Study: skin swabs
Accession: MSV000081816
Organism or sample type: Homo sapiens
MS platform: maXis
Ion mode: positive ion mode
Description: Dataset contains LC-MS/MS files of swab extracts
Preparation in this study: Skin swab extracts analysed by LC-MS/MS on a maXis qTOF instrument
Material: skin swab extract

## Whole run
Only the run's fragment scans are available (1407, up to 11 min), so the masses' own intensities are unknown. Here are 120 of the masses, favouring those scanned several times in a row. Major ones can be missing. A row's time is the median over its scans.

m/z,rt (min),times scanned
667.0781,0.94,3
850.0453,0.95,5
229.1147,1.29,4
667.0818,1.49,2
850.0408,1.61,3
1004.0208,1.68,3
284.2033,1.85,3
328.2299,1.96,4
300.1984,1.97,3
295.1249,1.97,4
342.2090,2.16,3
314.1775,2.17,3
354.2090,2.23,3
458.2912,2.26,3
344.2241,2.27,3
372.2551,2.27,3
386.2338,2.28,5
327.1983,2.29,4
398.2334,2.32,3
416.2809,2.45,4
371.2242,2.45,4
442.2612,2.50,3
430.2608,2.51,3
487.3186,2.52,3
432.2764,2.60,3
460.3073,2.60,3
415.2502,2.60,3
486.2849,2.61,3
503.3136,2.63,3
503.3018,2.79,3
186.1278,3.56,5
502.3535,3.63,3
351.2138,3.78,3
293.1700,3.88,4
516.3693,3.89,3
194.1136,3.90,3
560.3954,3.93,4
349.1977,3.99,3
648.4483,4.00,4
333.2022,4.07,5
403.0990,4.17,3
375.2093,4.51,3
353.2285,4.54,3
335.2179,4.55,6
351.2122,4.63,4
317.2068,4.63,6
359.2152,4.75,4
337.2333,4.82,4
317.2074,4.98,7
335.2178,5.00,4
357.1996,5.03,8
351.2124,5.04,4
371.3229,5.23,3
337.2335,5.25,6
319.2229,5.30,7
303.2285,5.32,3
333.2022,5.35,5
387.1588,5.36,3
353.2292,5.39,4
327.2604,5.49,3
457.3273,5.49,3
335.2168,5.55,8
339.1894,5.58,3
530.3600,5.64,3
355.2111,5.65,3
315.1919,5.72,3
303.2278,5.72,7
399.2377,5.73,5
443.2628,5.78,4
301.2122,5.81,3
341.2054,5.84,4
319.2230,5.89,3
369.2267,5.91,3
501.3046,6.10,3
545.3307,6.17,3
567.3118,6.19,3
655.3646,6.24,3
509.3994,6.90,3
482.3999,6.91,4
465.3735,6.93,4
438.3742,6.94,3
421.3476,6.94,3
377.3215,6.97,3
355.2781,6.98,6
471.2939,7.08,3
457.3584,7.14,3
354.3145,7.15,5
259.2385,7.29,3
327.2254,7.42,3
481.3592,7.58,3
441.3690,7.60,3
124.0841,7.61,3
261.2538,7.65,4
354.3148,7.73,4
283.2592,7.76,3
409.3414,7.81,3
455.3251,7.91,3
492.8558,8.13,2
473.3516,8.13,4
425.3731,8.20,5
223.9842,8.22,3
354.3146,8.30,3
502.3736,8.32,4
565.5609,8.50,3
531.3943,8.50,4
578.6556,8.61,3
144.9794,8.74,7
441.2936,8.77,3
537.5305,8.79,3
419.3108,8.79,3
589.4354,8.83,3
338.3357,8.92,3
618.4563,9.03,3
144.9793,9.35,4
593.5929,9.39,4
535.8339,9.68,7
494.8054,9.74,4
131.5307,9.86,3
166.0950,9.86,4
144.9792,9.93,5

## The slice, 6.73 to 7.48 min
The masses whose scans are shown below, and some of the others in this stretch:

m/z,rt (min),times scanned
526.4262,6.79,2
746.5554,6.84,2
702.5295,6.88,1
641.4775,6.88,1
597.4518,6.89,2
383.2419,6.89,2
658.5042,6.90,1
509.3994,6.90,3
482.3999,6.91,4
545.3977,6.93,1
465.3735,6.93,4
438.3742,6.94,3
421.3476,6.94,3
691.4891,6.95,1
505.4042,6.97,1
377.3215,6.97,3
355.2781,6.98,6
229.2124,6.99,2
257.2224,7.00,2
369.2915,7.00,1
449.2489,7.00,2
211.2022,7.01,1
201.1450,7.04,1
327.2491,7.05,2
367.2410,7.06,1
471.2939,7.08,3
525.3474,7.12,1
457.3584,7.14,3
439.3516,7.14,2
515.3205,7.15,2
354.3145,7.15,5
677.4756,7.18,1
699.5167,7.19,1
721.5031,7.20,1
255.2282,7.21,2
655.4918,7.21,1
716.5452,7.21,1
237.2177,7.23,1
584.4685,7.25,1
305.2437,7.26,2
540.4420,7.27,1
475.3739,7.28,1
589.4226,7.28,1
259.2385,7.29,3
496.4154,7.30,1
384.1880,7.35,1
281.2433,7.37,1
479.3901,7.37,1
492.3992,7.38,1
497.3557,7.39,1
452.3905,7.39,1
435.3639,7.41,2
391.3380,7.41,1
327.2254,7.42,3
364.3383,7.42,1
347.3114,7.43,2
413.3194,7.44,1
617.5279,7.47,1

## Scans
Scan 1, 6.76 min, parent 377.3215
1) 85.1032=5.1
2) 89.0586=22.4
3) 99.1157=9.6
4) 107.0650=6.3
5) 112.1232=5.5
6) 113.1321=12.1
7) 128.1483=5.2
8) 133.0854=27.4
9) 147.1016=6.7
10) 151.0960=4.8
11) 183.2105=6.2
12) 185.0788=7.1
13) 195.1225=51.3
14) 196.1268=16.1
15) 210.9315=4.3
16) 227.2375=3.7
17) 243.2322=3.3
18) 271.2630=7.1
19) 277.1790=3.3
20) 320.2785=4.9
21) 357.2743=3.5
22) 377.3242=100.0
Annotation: C21H45O5+; most likely C21H44O5 as [M+H]+. No structure assigned. A better scan would help confirm this.
Ranked candidates for C21H44O5 [M+H]+:
  0.27 2-[2-[2-(2-tridecoxyethoxy)ethoxy]ethoxy]ethanol, CCCCCCCCCCCCCOCCOCCOCCOCCO
  0.04 2-[2-[2-(2-tridecan-6-yloxyethoxy)ethoxy]ethoxy]ethanol, CCCCCCCC(CCCCC)OCCOCCOCCOCCO
  0.04 2-[2-[2-(2-tridecan-5-yloxyethoxy)ethoxy]ethoxy]ethanol, CCCCCCCCC(CCCC)OCCOCCOCCOCCO
  0.03 2-[2-[2-(2-tridecan-7-yloxyethoxy)ethoxy]ethoxy]ethanol, CCCCCCC(CCCCCC)OCCOCCOCCOCCO
  0.62 none of these
Assigned peaks:
  99.1157: C7H15+
  113.1321: C8H17+
  147.1016: C7H15O3+
  151.0960: C6H15O4+
  183.2105: C13H27+
  195.1225: C8H19O5+
  227.2375: C15H31O+
  243.2322: C15H31O2+
  271.2630: C17H35O2+
  377.3242: precursor

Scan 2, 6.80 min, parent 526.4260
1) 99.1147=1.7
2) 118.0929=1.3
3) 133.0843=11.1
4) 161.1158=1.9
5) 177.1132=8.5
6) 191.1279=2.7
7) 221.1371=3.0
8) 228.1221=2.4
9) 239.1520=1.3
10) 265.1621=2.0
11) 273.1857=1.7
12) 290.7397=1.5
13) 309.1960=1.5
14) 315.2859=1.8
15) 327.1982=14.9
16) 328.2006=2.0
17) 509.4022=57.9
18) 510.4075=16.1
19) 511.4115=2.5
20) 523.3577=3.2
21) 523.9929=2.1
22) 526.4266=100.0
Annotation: C27H60NO8+; most likely C27H56O8 as [M+NH4]+. No structure assigned. Class: Organooxygen compounds.
Ranked candidates for C27H56O8 [M+NH4]+:
  0.16 CC(C)CCCCCCCCCCOCCOCCOCCOCCOCCOCCOCCO
  0.13 CCCCCCCCCCCCCOCCOCCOCCOCCOCCOCCOCCO
  0.71 none of these
Assigned peaks:
  191.1279: C9H19O4+
  228.1221: C11H18NO4+
  327.1982: C14H31O8+
  509.4022: C27H57O8+ (loss of NH3)
  526.4266: precursor

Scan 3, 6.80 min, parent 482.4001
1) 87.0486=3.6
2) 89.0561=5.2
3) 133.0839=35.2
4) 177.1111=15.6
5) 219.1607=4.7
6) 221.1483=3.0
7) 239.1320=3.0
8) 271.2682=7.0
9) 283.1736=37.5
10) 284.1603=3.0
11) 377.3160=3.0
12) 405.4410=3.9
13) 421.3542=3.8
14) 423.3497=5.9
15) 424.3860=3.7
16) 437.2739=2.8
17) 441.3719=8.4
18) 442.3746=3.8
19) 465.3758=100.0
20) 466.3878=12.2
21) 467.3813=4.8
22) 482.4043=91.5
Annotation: C25H56NO7+; most likely C25H52O7 as [M+NH4]+. No structure assigned. Class: Organooxygen compounds.
Ranked candidates for C25H52O7 [M+NH4]+:
  0.33 CCCCCCCCCCCCCOCCOCCOCCOCCOCCOCCO
  0.15 CC(C)CCCCCCCCCCOCCOCCOCCOCCOCCOCCO
  0.52 none of these
Assigned peaks:
  219.1607: C11H23O4+
  283.1736: C12H27O7+
  465.3758: C25H53O7+ (loss of NH3)
  482.4043: precursor

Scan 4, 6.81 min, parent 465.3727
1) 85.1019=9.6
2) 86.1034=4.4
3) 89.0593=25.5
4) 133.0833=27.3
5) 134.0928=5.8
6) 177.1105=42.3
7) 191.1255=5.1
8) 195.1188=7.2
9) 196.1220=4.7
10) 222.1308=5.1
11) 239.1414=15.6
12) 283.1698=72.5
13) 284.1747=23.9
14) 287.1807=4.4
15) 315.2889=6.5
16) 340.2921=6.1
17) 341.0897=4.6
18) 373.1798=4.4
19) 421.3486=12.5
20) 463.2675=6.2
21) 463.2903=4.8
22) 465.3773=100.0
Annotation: Comes out with scan 3, and the two masses fit one molecule, C25H52O7, as [M+NH4]+ there and [M+H]+ here. That would make the ion C25H53O7+.

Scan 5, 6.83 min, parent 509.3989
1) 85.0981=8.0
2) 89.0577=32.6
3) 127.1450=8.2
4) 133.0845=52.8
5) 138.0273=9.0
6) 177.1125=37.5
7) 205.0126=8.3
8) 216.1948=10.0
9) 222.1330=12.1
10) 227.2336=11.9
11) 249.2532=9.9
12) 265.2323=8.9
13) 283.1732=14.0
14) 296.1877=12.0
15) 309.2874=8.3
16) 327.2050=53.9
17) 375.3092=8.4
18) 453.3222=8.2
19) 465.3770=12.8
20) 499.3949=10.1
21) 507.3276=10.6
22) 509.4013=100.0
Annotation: Ion formula probably C34H53O3+. A better scan would help confirm this.

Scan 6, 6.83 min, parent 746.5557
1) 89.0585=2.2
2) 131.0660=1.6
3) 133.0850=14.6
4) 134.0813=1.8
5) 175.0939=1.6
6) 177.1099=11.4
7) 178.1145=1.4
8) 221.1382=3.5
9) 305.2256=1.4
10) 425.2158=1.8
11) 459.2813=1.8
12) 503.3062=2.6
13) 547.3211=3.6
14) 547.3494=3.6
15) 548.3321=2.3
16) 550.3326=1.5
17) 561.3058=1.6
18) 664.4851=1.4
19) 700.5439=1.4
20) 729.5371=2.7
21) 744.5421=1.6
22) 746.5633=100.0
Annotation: Ion formula probably C37H80NO13+. A better scan would help confirm this.
Ranked candidates for C37H76O13 [M+NH4]+:
  0.19 CCCCCCCCCCCCCOCCOCCOCCOCCOCCOCCOCCOCCOCCOCCOCCOCCO
  0.09 CC(C)CCCCCCCCCCOCCOCCOCCOCCOCCOCCOCCOCCOCCOCCOCCOCCO
  0.72 none of these
Assigned peaks:
  89.0585: C4H9O2+
  133.0850: C6H13O3+
  177.1099: C8H17O4+
  221.1382: C10H21O5+
  305.2256: C23H29+
  459.2813: C20H43O11+
  503.3062: C22H47O12+
  548.3321: C23H50NO13+
  729.5371: C37H77O13+ (loss of NH3)
  746.5633: precursor

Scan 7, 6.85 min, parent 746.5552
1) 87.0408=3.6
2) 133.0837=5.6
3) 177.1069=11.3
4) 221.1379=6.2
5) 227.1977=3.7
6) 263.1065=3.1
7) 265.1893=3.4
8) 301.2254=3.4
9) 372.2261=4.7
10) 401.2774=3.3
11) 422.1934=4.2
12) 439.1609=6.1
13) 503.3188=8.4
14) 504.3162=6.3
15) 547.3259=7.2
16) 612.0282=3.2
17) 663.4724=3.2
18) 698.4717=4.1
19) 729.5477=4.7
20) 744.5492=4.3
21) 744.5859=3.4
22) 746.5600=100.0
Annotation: Ion formula probably C37H80NO13+. A better scan would help confirm this.

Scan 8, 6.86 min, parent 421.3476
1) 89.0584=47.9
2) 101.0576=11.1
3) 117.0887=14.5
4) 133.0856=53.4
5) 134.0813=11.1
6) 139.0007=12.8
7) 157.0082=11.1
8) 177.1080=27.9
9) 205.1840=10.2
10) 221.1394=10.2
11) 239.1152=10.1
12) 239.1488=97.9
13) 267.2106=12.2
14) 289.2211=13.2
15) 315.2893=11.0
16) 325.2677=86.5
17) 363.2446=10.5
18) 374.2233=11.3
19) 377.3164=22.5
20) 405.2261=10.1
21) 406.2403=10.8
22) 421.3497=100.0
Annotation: Ion formula probably C23H49O6+. A better scan would help confirm this.

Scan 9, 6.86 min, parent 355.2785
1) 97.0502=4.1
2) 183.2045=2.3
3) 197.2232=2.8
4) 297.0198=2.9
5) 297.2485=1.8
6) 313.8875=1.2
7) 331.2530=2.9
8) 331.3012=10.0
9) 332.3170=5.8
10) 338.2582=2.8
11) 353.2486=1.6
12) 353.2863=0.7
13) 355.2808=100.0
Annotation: Ion formula probably C19H40NaO4+. This ion alone may not settle the call.

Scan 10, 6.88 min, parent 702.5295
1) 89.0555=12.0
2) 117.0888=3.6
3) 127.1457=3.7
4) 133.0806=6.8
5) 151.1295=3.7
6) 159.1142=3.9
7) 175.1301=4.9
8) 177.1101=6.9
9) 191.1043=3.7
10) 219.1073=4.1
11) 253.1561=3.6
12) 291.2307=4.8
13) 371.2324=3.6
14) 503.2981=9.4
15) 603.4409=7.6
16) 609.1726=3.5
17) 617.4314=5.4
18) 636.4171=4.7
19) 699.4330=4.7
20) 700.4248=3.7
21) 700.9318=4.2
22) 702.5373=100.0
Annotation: Ion formula probably C35H76NO12+. A better scan would help confirm this.

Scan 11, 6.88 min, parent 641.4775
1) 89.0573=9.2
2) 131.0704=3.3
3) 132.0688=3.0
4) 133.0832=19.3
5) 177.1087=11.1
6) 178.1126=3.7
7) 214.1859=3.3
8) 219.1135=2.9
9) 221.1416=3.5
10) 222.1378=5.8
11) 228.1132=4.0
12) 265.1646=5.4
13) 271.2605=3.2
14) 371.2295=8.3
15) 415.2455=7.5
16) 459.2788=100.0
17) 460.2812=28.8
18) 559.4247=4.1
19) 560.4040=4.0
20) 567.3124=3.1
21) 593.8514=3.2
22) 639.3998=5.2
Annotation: Ion formula probably C33H69O11+. This ion alone may not settle the call.
Assigned peaks:
  265.1646: C12H25O6+
  371.2295: C16H35O9+
  459.2788: C20H43O11+
  559.4247: C31H59O8+

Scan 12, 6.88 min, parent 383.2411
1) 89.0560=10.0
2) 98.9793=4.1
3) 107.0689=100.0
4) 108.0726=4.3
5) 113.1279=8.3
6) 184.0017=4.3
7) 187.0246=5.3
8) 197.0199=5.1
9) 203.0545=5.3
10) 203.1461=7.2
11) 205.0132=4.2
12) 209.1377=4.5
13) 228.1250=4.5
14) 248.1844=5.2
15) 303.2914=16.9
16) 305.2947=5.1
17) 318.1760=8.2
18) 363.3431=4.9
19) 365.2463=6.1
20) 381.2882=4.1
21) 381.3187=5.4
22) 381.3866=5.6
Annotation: [M+H]+ of C18H38O6S; a weak lead is 2-(2-tetradecoxyethoxy)ethyl hydrogen sulfate, CCCCCCCCCCCCCCOCCOCCOS(=O)(=O)O or something close to it. Class: Organic sulfuric acids and derivatives. A better scan would help confirm this.
Assigned peaks:
  107.0689: C4H11O3+
  203.1461: C11H23OS+
  303.2914: C18H39O3+ (loss of SO3)

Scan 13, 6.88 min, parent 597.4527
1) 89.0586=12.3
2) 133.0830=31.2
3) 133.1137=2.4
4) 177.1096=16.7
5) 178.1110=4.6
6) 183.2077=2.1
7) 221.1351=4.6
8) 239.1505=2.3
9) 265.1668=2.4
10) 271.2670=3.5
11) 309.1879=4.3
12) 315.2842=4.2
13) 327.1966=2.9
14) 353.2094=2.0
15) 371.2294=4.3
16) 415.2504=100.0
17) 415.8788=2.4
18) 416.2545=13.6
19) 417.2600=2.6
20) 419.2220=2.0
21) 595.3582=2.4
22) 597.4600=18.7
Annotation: Ion formula probably C31H65O10+. A better scan would help confirm this.
Ranked candidates for C31H64O10 [M+H]+:
  0.11 CCCCCCCC(CCCCC)OCCOCCOCCOCCOCCOCCOCCOCCOCCO
  0.10 CCCCCCCCCCCCCOCCOCCOCCOCCOCCOCCOCCOCCOCCO
  0.79 none of these
Assigned peaks:
  89.0586: C4H9O2+
  371.2294: C16H35O9+
  415.2504: C18H39O10+
  597.4600: precursor

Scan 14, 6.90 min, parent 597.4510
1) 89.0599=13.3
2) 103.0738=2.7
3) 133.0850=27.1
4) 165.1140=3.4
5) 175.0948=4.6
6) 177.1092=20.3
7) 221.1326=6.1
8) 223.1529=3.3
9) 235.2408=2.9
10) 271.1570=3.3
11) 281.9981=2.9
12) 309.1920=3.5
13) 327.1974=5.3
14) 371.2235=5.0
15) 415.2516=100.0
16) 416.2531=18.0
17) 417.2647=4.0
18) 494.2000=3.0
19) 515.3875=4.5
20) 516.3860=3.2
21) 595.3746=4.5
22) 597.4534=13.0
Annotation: C31H65O10+; most likely C31H64O10 as [M+H]+. No structure assigned. Class: Organooxygen compounds.
Ranked candidates for C31H64O10 [M+H]+:
  0.07 CCCCCCCCCCCC(C)OCCOCCOCCOCCOCCOCCOCCOCCOCCO (in silico)
  0.06 CCCCCCCCCCCCCOCCOCCOCCOCCOCCOCCOCCOCCOCCO
  0.04 CCCCCCCC(CCCCC)OCCOCCOCCOCCOCCOCCOCCOCCOCCO
  0.83 none of these
Assigned peaks:
  89.0599: C4H9O2+
  133.0850: C6H13O3+
  175.0948: C8H15O4+
  221.1326: C17H17+
  371.2235: C16H35O9+
  415.2516: C18H39O10+
  515.3875: C29H55O7+
  597.4534: precursor

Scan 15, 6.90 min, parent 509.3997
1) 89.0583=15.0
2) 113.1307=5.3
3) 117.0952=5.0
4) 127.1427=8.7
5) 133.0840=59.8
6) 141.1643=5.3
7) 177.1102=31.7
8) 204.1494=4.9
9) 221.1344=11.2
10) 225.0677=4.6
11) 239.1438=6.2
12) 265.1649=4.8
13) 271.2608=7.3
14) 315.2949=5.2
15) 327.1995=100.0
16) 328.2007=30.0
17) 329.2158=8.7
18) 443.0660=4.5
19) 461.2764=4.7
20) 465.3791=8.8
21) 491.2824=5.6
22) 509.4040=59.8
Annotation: Ion formula probably C34H53O3+. A better scan would help confirm this.

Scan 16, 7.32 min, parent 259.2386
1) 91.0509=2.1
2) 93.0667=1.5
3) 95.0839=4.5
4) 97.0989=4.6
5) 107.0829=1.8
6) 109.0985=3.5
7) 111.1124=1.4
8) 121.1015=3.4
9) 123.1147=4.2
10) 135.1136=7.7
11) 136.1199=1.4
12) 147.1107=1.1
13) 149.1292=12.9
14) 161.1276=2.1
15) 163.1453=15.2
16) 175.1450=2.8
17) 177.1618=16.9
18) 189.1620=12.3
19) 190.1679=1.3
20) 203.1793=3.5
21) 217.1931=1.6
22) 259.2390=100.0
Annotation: Ion formula C19H31+; adduct and structure open. A better scan would help confirm this.

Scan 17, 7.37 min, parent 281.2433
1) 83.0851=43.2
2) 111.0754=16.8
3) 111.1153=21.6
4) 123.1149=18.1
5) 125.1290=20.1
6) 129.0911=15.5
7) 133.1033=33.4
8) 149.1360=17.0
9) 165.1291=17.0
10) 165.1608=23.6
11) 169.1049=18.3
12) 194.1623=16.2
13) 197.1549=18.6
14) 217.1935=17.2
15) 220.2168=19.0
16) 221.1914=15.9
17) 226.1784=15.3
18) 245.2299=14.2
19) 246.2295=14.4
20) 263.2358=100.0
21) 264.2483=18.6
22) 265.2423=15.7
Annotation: Low-mass fragments fit 111.1153 C8H15+.

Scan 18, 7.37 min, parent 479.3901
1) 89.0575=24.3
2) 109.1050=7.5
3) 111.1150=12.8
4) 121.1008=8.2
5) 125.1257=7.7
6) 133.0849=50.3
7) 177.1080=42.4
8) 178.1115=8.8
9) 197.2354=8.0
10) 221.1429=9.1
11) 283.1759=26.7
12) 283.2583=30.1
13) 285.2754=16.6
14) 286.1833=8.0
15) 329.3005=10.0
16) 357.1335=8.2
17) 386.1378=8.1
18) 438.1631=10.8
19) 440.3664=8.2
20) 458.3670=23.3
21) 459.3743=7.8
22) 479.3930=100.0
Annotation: Ion formula probably C26H55O7+. A better scan would help confirm this.

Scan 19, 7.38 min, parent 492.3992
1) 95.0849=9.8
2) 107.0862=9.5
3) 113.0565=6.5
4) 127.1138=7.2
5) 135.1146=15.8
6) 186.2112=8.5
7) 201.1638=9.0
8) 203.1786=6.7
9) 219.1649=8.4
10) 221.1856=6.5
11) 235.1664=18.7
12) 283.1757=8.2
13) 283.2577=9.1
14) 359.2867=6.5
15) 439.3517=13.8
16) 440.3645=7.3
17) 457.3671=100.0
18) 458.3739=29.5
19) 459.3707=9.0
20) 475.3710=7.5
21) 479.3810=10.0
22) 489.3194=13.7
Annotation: Ion formula probably C30H54NO4+. A better scan would help confirm this.
Ranked candidates for C30H50O4 [M+NH4]+:
  0.11 Bryodulcosigenin, CC(CCC(O)C(C)(C)O)C1CCC2(C)C3CC=C4C(CCC(O)C4(C)C)C3(C)C(=O)CC12C
  0.89 none of these
Assigned peaks:
  95.0849: C7H11+
  107.0862: C8H11+
  201.1638: C15H21+
  203.1786: C15H23+
  235.1664: C15H23O2+
  439.3517: C30H47O2+ (loss of 2 H2O + NH3)
  457.3671: C30H49O3+ (loss of H2O + NH3)

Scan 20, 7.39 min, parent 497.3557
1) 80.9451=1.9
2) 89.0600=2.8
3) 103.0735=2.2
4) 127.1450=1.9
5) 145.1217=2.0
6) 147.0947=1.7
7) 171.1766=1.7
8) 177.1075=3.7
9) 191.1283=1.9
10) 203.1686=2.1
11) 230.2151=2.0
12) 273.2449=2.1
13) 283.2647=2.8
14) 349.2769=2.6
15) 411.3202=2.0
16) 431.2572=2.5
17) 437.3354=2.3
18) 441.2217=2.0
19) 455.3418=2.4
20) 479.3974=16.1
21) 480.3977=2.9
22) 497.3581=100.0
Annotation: Ion formula probably C30H50NaO4+. This ion alone may not settle the call.

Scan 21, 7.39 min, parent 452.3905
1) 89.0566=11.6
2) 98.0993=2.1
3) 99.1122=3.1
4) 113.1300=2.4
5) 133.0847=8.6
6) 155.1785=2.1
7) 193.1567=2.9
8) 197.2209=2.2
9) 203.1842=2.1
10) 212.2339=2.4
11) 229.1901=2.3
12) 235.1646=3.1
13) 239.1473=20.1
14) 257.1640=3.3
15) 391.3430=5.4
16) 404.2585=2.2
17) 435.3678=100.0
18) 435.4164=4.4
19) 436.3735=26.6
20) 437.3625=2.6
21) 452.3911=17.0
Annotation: C24H54NO6+; most likely C24H50O6 as [M+NH4]+. No structure assigned. Class: Organooxygen compounds. A better scan would help confirm this.
Ranked candidates for C24H50O6 [M+NH4]+:
  0.42 CCCCCCCCCCCCCCOCCOCCOCCOCCOCCO
  0.58 none of these
Assigned peaks:
  239.1473: C10H23O6+
  391.3430: C22H47O5+ (loss of C2H7NO)
  435.3678: C24H51O6+ (loss of NH3)
  452.3911: precursor

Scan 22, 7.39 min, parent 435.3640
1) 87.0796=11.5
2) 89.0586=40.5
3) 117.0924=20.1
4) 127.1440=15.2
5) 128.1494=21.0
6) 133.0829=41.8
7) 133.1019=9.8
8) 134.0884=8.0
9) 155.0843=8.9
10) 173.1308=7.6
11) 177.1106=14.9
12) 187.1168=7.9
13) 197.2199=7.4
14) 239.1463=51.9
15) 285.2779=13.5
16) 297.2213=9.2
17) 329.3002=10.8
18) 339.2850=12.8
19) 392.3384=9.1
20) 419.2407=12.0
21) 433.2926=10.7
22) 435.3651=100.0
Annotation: Appears at about the same time as scan 21, and the two masses fit one molecule, C24H50O6, as [M+NH4]+ there and [M+H]+ here. The ion is then C24H51O6+.

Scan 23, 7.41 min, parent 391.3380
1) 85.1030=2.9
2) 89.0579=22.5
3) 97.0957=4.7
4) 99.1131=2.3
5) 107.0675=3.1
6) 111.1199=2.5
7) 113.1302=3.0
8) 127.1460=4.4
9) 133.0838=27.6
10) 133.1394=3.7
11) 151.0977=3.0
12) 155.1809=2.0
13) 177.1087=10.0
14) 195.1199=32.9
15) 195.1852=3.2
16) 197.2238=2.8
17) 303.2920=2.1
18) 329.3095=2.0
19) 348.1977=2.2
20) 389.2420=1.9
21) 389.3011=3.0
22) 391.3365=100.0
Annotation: Ion formula probably C22H47O5+. May be an in-source fragment.

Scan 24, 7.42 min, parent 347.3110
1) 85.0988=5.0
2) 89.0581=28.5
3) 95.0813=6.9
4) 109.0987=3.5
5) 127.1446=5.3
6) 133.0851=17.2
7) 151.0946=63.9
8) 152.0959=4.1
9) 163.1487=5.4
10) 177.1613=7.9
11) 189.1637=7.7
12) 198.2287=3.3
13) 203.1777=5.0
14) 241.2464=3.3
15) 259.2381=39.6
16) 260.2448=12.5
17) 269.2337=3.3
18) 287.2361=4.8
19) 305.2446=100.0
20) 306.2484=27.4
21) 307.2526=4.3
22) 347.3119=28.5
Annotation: Ion formula probably C20H43O4+. A better scan would help confirm this. Some main peaks are unassigned, so the spectrum may be mixed.

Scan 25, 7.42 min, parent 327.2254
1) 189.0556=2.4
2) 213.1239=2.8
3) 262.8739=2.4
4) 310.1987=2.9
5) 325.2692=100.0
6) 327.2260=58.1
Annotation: Ion formula probably C20H32NaO2+. This ion alone may not settle the call. Some main peaks are unassigned, so the spectrum may be mixed.

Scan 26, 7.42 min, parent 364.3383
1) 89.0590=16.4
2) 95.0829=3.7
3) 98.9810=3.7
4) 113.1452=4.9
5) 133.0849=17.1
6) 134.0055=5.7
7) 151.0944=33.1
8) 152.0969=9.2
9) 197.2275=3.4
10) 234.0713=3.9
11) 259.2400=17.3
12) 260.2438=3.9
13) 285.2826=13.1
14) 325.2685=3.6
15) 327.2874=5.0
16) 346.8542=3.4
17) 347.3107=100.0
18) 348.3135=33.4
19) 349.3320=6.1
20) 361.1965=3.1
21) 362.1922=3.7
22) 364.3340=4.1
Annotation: Ion formula probably C20H46NO4+. This ion alone may not settle the call.

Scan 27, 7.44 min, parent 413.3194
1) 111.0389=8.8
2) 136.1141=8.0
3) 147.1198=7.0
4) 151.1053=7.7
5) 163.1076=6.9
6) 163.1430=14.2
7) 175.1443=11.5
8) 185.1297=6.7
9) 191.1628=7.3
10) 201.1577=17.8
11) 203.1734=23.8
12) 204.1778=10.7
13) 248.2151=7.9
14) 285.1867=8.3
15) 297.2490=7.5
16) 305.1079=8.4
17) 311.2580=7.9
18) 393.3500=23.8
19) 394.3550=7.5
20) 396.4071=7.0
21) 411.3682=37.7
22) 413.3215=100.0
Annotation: Ion formula probably C22H46NaO5+. This ion alone may not settle the call. Some main peaks are unassigned, so the spectrum may be mixed.

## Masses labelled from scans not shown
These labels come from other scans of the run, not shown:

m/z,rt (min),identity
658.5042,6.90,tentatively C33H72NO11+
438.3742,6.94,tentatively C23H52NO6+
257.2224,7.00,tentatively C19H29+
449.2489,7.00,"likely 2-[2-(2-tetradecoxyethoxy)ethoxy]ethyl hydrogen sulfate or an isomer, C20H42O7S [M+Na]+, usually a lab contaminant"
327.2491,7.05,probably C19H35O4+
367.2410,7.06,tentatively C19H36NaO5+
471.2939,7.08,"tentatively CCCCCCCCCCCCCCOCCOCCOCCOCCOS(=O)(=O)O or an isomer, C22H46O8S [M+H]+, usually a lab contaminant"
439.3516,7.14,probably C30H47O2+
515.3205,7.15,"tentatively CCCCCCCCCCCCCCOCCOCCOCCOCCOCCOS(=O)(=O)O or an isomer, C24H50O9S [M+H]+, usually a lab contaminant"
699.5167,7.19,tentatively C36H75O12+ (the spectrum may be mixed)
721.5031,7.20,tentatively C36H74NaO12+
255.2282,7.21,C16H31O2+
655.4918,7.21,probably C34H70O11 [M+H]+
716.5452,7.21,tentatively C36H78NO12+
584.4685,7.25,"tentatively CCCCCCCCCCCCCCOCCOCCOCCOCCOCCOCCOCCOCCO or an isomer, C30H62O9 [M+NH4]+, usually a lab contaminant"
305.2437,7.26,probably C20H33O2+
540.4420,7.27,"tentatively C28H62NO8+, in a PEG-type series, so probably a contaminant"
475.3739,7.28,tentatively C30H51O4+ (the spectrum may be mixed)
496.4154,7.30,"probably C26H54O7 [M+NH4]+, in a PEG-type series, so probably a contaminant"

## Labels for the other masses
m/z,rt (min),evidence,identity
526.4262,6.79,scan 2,probably C27H56O8 [M+NH4]+
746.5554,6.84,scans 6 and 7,tentatively C37H80NO13+
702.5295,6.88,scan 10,tentatively C35H76NO12+
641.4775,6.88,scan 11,"tentatively C33H69O11+, in a PEG-type series, so probably a contaminant"
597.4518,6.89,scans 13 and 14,"probably C31H64O10 [M+H]+, in a PEG-type series, so probably a contaminant"
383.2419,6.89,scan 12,"tentatively 2-(2-tetradecoxyethoxy)ethyl hydrogen sulfate or an isomer, C18H38O6S [M+H]+, usually a lab contaminant"
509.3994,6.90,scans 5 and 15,"tentatively C34H53O3+, in a PEG-type series, so probably a contaminant"
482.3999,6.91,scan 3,probably C25H52O7 [M+NH4]+
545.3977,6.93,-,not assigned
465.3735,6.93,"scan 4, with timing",probably [M+H]+ of the molecule that gives 482.3999 (C25H52O7)
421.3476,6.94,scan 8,"tentatively C23H49O6+, in a PEG-type series, so probably a contaminant"
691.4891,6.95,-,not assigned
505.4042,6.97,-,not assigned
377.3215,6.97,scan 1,"probably C21H44O5 [M+H]+, in a PEG-type series, so probably a contaminant"
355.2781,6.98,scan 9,tentatively C19H40NaO4+
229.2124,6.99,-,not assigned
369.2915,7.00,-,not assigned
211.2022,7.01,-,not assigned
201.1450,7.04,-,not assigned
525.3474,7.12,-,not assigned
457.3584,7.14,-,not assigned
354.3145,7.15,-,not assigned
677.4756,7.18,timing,probably [M+Na]+ of the molecule that gives 655.4918 (C34H70O11)
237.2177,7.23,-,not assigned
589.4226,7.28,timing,"probably [M+Na]+ of the molecule that gives 584.4685 (tentatively CCCCCCCCCCCCCCOCCOCCOCCOCCOCCOCCOCCOCCO or an isomer), usually a lab contaminant"
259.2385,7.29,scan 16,probably C19H31+
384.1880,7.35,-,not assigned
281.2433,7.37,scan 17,not assigned
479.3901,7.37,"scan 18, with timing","probably [M+H]+ of the molecule that gives 496.4154 (C26H54O7), in a PEG-type series, so probably a contaminant"
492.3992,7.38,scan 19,tentatively C30H54NO4+
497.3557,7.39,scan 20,tentatively C30H50NaO4+
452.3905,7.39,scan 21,"probably C24H50O6 [M+NH4]+, in a PEG-type series, so probably a contaminant"
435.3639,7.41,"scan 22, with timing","probably [M+H]+ of the molecule that gives 452.3905 (C24H50O6), in a PEG-type series, so probably a contaminant"
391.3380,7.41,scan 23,tentatively C22H47O5+
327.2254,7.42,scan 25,tentatively C20H32NaO2+ (the spectrum may be mixed)
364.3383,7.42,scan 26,tentatively C20H46NO4+
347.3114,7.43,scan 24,tentatively C20H43O4+ (the spectrum may be mixed)
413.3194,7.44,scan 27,tentatively C22H46NaO5+ (the spectrum may be mixed)
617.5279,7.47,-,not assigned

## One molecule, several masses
- At 6.91 min, 2 masses probably come from one molecule, C25H52O7: 482.3999 [M+NH4]+ and 465.3735 [M+H]+.
- At 7.21 min, 2 masses probably come from one molecule, C34H70O11: 655.4918 [M+H]+ and 677.4756 [M+Na]+.
- At 7.25 min, 2 masses probably come from one molecule, tentatively CCCCCCCCCCCCCCOCCOCCOCCOCCOCCOCCOCCOCCO or an isomer (C30H62O9), usually a lab contaminant: 584.4685 [M+NH4]+ and 589.4226 [M+Na]+.
- At 7.30 min, 2 masses probably come from one molecule, C26H54O7, in a PEG-type series, so probably a contaminant: 496.4154 [M+NH4]+ and 479.3901 [M+H]+.
- At 7.39 min, 2 masses probably come from one molecule, C24H50O6, in a PEG-type series, so probably a contaminant: 452.3905 [M+NH4]+ and 435.3639 [M+H]+.